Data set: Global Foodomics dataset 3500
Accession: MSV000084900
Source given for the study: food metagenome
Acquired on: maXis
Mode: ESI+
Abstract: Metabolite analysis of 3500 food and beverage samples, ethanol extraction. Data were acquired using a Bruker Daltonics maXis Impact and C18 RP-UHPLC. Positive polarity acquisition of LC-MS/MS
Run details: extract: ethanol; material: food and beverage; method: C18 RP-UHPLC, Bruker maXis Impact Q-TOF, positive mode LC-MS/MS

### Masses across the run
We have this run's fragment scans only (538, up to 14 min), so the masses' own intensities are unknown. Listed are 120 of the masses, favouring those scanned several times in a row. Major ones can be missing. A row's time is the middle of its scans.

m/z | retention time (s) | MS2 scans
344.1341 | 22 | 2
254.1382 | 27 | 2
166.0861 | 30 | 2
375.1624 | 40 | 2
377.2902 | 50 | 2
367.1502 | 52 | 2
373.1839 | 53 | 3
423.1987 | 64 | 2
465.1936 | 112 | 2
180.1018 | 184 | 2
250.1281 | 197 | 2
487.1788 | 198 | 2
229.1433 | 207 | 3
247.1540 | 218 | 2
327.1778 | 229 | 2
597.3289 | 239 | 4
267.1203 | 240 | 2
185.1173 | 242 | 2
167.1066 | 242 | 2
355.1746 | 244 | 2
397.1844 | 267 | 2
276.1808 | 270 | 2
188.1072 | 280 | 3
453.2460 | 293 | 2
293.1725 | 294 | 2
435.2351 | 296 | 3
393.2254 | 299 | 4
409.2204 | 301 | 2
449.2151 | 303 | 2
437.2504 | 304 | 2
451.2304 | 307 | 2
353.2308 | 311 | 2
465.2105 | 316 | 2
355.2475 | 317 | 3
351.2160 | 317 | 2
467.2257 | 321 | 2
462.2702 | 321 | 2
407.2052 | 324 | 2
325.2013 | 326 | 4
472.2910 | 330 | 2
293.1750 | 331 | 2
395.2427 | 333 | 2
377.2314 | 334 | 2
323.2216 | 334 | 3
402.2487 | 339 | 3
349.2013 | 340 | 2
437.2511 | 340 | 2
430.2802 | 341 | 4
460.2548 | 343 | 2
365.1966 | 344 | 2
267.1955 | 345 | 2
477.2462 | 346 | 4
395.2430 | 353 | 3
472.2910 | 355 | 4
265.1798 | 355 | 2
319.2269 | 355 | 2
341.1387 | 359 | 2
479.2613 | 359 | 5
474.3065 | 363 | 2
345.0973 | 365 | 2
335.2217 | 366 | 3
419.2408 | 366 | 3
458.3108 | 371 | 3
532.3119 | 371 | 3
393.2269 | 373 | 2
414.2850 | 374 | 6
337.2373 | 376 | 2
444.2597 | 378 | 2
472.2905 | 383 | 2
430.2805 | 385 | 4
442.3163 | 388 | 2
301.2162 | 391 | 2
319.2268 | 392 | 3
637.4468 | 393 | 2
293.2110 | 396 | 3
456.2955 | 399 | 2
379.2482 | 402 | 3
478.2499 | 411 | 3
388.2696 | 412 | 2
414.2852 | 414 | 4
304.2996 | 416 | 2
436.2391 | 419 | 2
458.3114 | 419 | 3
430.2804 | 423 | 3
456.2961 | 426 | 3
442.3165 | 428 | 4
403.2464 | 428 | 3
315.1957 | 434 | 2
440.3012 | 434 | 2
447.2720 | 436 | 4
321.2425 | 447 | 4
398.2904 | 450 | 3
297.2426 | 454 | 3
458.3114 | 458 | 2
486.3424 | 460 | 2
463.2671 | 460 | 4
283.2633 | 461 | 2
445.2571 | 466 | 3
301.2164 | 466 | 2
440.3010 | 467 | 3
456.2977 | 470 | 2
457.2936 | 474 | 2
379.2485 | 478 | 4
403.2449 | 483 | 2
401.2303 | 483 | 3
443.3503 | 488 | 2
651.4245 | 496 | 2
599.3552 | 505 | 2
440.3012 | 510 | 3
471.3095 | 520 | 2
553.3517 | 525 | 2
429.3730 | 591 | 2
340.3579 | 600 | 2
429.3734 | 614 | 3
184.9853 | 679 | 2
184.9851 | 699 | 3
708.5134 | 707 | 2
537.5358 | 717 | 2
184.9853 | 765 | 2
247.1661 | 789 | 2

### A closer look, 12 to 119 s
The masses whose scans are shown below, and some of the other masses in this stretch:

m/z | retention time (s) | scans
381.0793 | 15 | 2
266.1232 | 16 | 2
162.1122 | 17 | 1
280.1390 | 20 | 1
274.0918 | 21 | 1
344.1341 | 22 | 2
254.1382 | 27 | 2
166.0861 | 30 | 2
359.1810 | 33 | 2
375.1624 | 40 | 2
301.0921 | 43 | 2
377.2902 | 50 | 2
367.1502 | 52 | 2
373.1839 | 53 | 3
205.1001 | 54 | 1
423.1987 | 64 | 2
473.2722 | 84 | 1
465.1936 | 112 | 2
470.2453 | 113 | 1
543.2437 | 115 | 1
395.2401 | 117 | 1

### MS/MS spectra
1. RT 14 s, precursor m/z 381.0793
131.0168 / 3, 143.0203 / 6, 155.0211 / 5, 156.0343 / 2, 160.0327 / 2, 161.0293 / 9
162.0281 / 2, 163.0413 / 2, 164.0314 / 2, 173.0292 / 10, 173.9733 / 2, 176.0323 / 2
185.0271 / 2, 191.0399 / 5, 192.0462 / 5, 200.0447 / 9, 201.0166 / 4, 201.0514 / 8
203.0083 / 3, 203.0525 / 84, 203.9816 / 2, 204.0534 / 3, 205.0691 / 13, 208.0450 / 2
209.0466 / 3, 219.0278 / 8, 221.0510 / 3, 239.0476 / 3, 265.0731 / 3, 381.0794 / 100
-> Ion formula probably C15H18NaO10+. A better scan would help confirm this.
Annotated peaks:
  m/z 381.0794 C15H18NaO10+ (precursor)
  m/z 219.0278 C11H7O5+
  m/z 203.0525 C6H12NaO6+
  m/z 201.0514 C10H10NaO3+
  m/z 201.0166 C9H6NaO4+
  m/z 200.0447 C10H9NaO3+•

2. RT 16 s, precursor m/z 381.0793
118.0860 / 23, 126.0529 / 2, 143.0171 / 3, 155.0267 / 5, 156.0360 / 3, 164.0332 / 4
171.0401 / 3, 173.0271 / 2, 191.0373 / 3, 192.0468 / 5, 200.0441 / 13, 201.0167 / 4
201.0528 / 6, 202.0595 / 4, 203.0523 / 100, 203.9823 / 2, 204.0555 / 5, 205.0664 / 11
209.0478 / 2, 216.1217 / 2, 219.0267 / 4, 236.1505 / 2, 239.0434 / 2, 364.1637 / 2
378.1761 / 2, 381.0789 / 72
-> Ion formula probably C15H18NaO10+. A better scan would help confirm this.
Annotated peaks:
  m/z 381.0789 C15H18NaO10+ (precursor)
  m/z 219.0267 C9H8NaO5+
  m/z 203.0523 C6H12NaO6+
  m/z 201.0528 C10H10NaO3+
  m/z 201.0167 C9H6NaO4+
  m/z 200.0441 C10H9NaO3+•

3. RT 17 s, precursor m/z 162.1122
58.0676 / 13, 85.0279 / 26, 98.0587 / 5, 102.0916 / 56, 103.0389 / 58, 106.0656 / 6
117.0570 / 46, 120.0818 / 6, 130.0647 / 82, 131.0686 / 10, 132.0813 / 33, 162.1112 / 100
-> Ion formula C7H16NO3+; adduct and structure open. A better scan would help confirm this.

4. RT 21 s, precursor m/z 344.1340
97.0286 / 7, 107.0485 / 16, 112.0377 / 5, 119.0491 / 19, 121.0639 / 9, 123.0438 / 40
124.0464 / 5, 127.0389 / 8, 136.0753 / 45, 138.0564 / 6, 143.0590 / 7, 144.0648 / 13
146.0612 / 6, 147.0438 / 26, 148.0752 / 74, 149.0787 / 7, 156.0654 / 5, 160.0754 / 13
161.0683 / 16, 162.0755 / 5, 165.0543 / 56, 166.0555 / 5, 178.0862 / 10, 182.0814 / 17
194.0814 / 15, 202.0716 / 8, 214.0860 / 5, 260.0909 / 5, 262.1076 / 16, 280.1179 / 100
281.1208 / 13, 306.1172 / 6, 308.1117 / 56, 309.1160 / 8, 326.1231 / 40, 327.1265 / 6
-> Likely N-Fructosyl tyrosine, O=C(O)C(Cc1ccc(O)cc1)NCC1(O)OC(CO)C(O)C1O or a close isomer (C15H21NO8, [M+H]+). Class: Carboxylic acids and derivatives.
Structure candidates for C15H21NO8 [M+H]+, most likely first:
  N-(1-deoxy-fructopyranos-1-yl)-tyrosine betaine, O=C(O)C(Cc1ccc(O)cc1)NCC1(O)OCC(O)C(O)C1O, p=0.16
  N-Fructosyl tyrosine, O=C(O)C(Cc1ccc(O)cc1)NCC1(O)OC(CO)C(O)C1O, p=0.16
  O=C(O)C(Cc1ccc(O)cc1)NCC(=O)C(O)C(O)C(O)CO, p=0.04
  other, p=0.64
Annotated peaks:
  m/z 326.1231 C15H20NO7+ (H2O lost)
  m/z 308.1117 C15H18NO6+ (2 H2O lost)
  m/z 306.1172 C12H20NO8+ (C3H2 lost)
  m/z 280.1179 C14H18NO5+ (CH2O2 + H2O lost)
  m/z 262.1076 C14H16NO4+
  m/z 260.0909 C14H14NO4+
  m/z 214.0860 C13H12NO2+
  m/z 202.0716 C8H12NO5+
  m/z 194.0814 C10H12NO3+
  m/z 182.0814 C9H12NO3+
  m/z 178.0862 C10H12NO2+
  m/z 165.0543 C9H9O3+
  m/z 162.0755 C6H12NO4+
  m/z 160.0754 C10H10NO+
  m/z 156.0654 C7H10NO3+
  m/z 148.0752 C9H10NO+
  m/z 147.0438 C9H7O2+
  m/z 144.0648 C6H10NO3+
  m/z 136.0753 C8H10NO+
  m/z 127.0389 C6H7O3+
  m/z 123.0438 C7H7O2+
  m/z 121.0639 C8H9O+
  m/z 119.0491 C8H7O+
  m/z 107.0485 C7H7O+
  m/z 97.0286 C5H5O2+

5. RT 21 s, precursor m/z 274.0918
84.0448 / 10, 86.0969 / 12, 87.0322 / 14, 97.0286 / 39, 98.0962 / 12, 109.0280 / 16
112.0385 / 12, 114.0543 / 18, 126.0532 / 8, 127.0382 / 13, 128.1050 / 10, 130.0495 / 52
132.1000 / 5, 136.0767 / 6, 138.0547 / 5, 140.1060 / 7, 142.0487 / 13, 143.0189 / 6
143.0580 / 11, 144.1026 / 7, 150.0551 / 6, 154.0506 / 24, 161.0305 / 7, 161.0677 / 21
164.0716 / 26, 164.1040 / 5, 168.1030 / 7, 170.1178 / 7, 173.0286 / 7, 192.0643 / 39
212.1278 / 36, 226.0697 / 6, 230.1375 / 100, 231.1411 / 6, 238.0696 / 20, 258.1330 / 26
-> Ion formula C11H16NO7+; adduct and structure open. A better scan would help confirm this.
Structure candidates for C11H17NO8 [M+H-H2O]+, most likely first:
  O=C(O)C1CCC(=O)N1CC1(O)OCC(O)C(O)C1O, p=0.07
  N-Fructosyl pyroglutamate, O=C(O)C1CCC(=O)N1CC1(O)OC(CO)C(O)C1O, p=0.07
  other, p=0.86
Annotated peaks:
  m/z 238.0696 C11H12NO5+ (2 H2O lost)
  m/z 226.0697 C10H12NO5+ (CH4O2 lost)
  m/z 192.0643 C10H10NO3+
  m/z 154.0506 C7H8NO3+
  m/z 150.0551 C8H8NO2+
  m/z 144.1026 C7H14NO2+
  m/z 142.0487 C6H8NO3+
  m/z 140.1060 C8H14NO+
  m/z 138.0547 C7H8NO2+
  m/z 130.0495 C5H8NO3+
  m/z 127.0382 C6H7O3+
  m/z 114.0543 C5H8NO2+
  m/z 112.0385 C5H6NO2+
  m/z 109.0280 C6H5O2+
  m/z 98.0962 C6H12N+
  m/z 97.0286 C5H5O2+
  m/z 86.0969 C5H12N+
  m/z 84.0448 C4H6NO+

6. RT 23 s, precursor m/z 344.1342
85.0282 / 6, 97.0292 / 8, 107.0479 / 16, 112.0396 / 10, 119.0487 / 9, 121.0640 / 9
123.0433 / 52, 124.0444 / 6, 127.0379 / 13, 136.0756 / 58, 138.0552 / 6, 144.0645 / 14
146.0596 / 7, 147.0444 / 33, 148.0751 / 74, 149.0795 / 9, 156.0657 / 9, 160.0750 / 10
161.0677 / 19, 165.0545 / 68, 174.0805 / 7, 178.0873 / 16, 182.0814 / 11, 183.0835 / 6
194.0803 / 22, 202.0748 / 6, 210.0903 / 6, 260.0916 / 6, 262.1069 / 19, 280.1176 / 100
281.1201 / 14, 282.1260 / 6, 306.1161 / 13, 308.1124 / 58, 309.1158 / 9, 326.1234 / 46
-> Likely N-Fructosyl tyrosine, O=C(O)C(Cc1ccc(O)cc1)NCC1(O)OC(CO)C(O)C1O or a close isomer (C15H21NO8, [M+H]+). Class: Carboxylic acids and derivatives.
Structure candidates for C15H21NO8 [M+H]+, most likely first:
  N-(1-deoxy-fructopyranos-1-yl)-tyrosine betaine, O=C(O)C(Cc1ccc(O)cc1)NCC1(O)OCC(O)C(O)C1O, p=0.16
  N-Fructosyl tyrosine, O=C(O)C(Cc1ccc(O)cc1)NCC1(O)OC(CO)C(O)C1O, p=0.16
  O=C(O)C(Cc1ccc(O)cc1)NCC(=O)C(O)C(O)C(O)CO, p=0.04
  other, p=0.64
Annotated peaks:
  m/z 326.1234 C15H20NO7+ (H2O lost)
  m/z 308.1124 C15H18NO6+ (2 H2O lost)
  m/z 306.1161 C12H20NO8+ (C3H2 lost)
  m/z 280.1176 C14H18NO5+ (CH2O2 + H2O lost)
  m/z 262.1069 C14H16NO4+
  m/z 260.0916 C14H14NO4+
  m/z 210.0903 C14H12NO+
  m/z 194.0803 C10H12NO3+
  m/z 182.0814 C9H12NO3+
  m/z 165.0545 C9H9O3+
  m/z 160.0750 C10H10NO+
  m/z 156.0657 C7H10NO3+
  m/z 148.0751 C9H10NO+
  m/z 147.0444 C9H7O2+
  m/z 146.0596 C9H8NO+
  m/z 144.0645 C6H10NO3+
  m/z 138.0552 C7H8NO2+
  m/z 136.0756 C8H10NO+
  m/z 127.0379 C6H7O3+
  m/z 123.0433 C7H7O2+
  m/z 121.0640 C8H9O+
  m/z 119.0487 C8H7O+
  m/z 112.0396 C5H6NO2+
  m/z 97.0292 C5H5O2+
  m/z 85.0282 C4H5O2+

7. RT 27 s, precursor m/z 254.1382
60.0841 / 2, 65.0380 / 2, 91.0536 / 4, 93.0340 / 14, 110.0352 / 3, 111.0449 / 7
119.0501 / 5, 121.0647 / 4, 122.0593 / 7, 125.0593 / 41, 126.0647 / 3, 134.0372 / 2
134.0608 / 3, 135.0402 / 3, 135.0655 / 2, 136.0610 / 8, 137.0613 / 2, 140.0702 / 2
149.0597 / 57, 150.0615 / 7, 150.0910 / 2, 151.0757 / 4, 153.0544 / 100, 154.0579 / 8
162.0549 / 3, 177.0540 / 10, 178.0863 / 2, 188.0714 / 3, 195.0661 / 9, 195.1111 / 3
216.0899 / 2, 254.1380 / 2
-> Ion formula C13H20NO4+; adduct and structure open.
Annotated peaks:
  m/z 254.1380 C13H20NO4+ (precursor)
  m/z 195.0661 C10H11O4+ (C3H9N lost)
  m/z 177.0540 C10H9O3+
  m/z 153.0544 C8H9O3+
  m/z 151.0757 C9H11O2+
  m/z 149.0597 C9H9O2+
  m/z 136.0610 C4H10NO4+
  m/z 125.0593 C7H9O2+
  m/z 122.0593 C7H8NO+
  m/z 93.0340 C6H5O+

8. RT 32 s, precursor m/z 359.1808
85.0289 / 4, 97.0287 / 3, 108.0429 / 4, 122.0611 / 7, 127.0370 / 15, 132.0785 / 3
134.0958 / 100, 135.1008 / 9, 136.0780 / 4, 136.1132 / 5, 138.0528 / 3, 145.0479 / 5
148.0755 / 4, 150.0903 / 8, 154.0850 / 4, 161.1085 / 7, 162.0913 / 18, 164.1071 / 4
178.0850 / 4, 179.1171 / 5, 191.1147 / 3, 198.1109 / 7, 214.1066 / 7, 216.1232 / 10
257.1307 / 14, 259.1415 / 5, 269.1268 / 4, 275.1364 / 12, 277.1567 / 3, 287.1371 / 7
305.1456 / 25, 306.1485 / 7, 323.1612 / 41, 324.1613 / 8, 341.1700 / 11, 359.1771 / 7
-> Likely formula C16H26N2O7 ([M+H]+, ion C16H27N2O7+).
Structure candidates for C16H26N2O7 [M+H]+, most likely first:
  O=Cc1ccc(CO)n1CCCCNCC(=O)C(O)C(O)C(O)CO (in silico), p=0.15
  other, p=0.85
Annotated peaks:
  m/z 359.1771 C16H27N2O7+ (precursor)
  m/z 341.1700 C16H25N2O6+ (H2O lost)
  m/z 323.1612 C16H23N2O5+ (2 H2O lost)
  m/z 287.1371 C16H19N2O3+
  m/z 269.1268 C16H17N2O2+
  m/z 216.1232 C10H18NO4+
  m/z 214.1066 C10H16NO4+
  m/z 179.1171 C10H15N2O+
  m/z 162.0913 C10H12NO+
  m/z 150.0903 C9H12NO+
  m/z 148.0755 C9H10NO+
  m/z 134.0958 C9H12N+

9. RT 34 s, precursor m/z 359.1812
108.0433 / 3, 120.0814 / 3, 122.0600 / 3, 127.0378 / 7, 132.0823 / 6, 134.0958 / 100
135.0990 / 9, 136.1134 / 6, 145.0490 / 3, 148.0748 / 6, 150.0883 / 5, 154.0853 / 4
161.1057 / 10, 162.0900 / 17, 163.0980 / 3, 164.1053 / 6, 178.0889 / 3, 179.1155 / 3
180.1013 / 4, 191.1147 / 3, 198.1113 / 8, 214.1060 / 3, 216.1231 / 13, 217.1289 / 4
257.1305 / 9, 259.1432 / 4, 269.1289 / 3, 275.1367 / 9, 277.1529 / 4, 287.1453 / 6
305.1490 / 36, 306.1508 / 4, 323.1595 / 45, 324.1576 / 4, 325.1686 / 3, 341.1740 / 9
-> Likely formula C16H26N2O7 ([M+H]+, ion C16H27N2O7+).
Structure candidates for C16H26N2O7 [M+H]+, most likely first:
  O=Cc1ccc(CO)n1CCCCNCC(=O)C(O)C(O)C(O)CO (in silico), p=0.15
  other, p=0.85
Annotated peaks:
  m/z 323.1595 C16H23N2O5+ (2 H2O lost)
  m/z 305.1490 C16H21N2O4+ (3 H2O lost)
  m/z 259.1432 C15H19N2O2+
  m/z 216.1231 C10H18NO4+
  m/z 198.1113 C10H16NO3+
  m/z 180.1013 C10H14NO2+
  m/z 154.0853 C8H12NO2+
  m/z 148.0748 C9H10NO+
  m/z 134.0958 C9H12N+

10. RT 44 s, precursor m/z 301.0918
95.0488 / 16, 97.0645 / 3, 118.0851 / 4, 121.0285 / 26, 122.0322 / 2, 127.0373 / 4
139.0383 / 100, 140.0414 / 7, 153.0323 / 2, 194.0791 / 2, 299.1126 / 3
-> Likely formula C13H16O8 ([M+H]+, ion C13H17O8+).
Structure candidates for C13H16O8 [M+H]+, most likely first:
  Benzoic acid + 1O, O-Hex, O=C(O)c1ccc(OC2OC(CO)C(O)C(O)C2O)cc1, p=0.10
  1-(4-Hydroxybenzoyl)glucose, O=C(OC1OC(CO)C(O)C(O)C1O)c1ccc(O)cc1, p=0.09
  other, p=0.81
Annotated peaks:
  m/z 139.0383 C7H7O3+
  m/z 121.0285 C7H5O2+
  m/z 95.0488 C6H7O+

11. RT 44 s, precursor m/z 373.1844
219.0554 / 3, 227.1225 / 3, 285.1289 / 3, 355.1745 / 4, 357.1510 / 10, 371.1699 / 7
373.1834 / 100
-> Tentatively phenylalanylglycyllysine, NCCCCC(NC(=O)CNC(=O)C(N)Cc1ccccc1)C(=O)O or a related isomer (C17H26N4O4, [M+Na]+). Another ion of the same compound would help confirm this.
Annotated peaks:
  m/z 373.1834 C17H26N4NaO4+ (precursor)
  m/z 357.1510 C16H22N4NaO4+ (CH4 lost)
  m/z 355.1745 C17H24N4NaO3+ (H2O lost)

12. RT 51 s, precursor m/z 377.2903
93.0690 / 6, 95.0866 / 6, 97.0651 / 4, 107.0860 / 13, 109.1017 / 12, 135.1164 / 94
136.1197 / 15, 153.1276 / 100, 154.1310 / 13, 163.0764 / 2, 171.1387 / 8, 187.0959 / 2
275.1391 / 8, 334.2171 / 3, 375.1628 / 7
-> Ion formula C20H41O6+; adduct and structure open.
Structure candidates for C10H20O3 [2M+H]+, most likely first:
  p-Menthane-1,2,8-triol, CC(C)(O)C1CCC(C)(O)C(O)C1, p=0.17
  Mullilam diol, CC(C)C1(O)CCC(C)(O)C(O)C1, p=0.07
  4-(2-hydroxypropan-2-yl)-1-methylcyclohexane-1,3-diol, CC1(O)CCC(C(C)(C)O)C(O)C1, p=0.03
  other, p=0.73
Annotated peaks:
  m/z 171.1387 C10H19O2+
  m/z 109.1017 C8H13+
  m/z 107.0860 C8H11+
  m/z 93.0690 C7H9+

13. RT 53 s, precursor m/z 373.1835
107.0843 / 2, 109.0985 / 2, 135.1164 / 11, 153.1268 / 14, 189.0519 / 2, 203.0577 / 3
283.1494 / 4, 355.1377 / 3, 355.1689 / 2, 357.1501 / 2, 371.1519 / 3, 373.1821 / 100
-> Ion formula probably C17H26N4NaO4+. Another ion of the same compound would help confirm this.
Annotated peaks:
  m/z 373.1821 C17H26N4NaO4+ (precursor)
  m/z 189.0519 C9H10NaO3+

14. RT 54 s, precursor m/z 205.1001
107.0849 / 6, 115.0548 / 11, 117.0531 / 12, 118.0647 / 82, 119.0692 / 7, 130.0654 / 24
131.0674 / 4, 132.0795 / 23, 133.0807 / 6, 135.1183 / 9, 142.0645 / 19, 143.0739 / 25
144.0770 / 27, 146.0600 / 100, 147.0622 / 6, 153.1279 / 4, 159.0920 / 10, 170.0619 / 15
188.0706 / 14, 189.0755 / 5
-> Ion formula C11H13N2O2+; adduct and structure open. Class: Indoles and derivatives.
Structure candidates for C11H12N2O2 [M+H]+, most likely first:
  Tryptophan, NC(Cc1c[nH]c2ccccc12)C(=O)O, p=0.23
  other, p=0.77
Annotated peaks:
  m/z 188.0706 C11H10NO2+ (NH3 lost)
  m/z 159.0920 C10H11N2+ (CH2O2 lost)
  m/z 146.0600 C9H8NO+ (C2H5NO lost)
  m/z 142.0645 C10H8N+ (CH5NO2 lost)
  m/z 130.0654 C9H8N+ (C2H5NO2 lost)
  m/z 118.0647 C8H8N+ (C3H5NO2 lost)
  m/z 115.0548 C9H7+ (C2H6N2O2 lost)
  m/z 107.0849 C8H11+ (C3H2N2O2 lost)

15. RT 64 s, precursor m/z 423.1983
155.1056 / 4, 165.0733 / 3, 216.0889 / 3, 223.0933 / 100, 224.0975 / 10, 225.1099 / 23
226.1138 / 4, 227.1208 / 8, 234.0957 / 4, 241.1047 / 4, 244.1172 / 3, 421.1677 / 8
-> Ion formula probably C20H32NaO8+.
Annotated peaks:
  m/z 241.1047 C10H18NaO5+
  m/z 225.1099 C10H18NaO4+
  m/z 223.0933 C10H16NaO4+

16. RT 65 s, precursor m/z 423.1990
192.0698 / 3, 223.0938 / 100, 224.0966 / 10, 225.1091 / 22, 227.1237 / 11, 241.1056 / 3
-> Ion formula probably C20H32NaO8+.
Annotated peaks:
  m/z 227.1237 C10H20NaO4+
  m/z 225.1091 C10H18NaO4+
  m/z 223.0938 C10H16NaO4+

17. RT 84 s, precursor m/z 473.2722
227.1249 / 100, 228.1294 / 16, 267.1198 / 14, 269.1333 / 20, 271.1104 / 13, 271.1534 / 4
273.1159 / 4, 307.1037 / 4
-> Formula: undetermined. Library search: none.

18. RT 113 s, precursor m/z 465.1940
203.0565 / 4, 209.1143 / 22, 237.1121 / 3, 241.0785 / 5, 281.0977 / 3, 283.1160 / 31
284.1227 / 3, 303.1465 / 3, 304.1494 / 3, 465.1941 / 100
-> Formula: undetermined. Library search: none.

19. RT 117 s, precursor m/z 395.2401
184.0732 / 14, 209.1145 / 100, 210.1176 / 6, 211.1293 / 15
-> Ion formula probably C20H36NaO6+.
Annotated peaks:
  m/z 211.1293 C10H20NaO3+
  m/z 209.1145 C10H18NaO3+

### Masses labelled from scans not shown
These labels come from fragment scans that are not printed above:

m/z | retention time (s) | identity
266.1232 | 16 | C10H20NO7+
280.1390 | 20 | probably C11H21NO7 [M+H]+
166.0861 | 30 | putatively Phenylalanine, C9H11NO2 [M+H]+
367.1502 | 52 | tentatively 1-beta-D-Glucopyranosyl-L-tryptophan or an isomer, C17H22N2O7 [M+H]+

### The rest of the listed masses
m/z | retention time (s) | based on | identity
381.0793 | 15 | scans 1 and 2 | tentatively C15H18NaO10+
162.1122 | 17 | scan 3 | probably C7H16NO3+
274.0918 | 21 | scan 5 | probably C11H16NO7+
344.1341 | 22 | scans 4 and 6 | likely N-Fructosyl tyrosine or an isomer, C15H21NO8 [M+H]+
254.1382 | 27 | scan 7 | C13H20NO4+
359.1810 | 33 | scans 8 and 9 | probably C16H26N2O7 [M+H]+
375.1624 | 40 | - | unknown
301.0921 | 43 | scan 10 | probably C13H16O8 [M+H]+
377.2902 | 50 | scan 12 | C20H41O6+
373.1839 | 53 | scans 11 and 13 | tentatively phenylalanylglycyllysine or an isomer, C17H26N4O4 [M+Na]+
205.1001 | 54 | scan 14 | C11H13N2O2+
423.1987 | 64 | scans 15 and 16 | tentatively C20H32NaO8+
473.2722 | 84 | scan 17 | unknown
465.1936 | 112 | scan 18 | unknown
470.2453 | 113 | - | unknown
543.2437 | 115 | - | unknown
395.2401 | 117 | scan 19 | tentatively C20H36NaO6+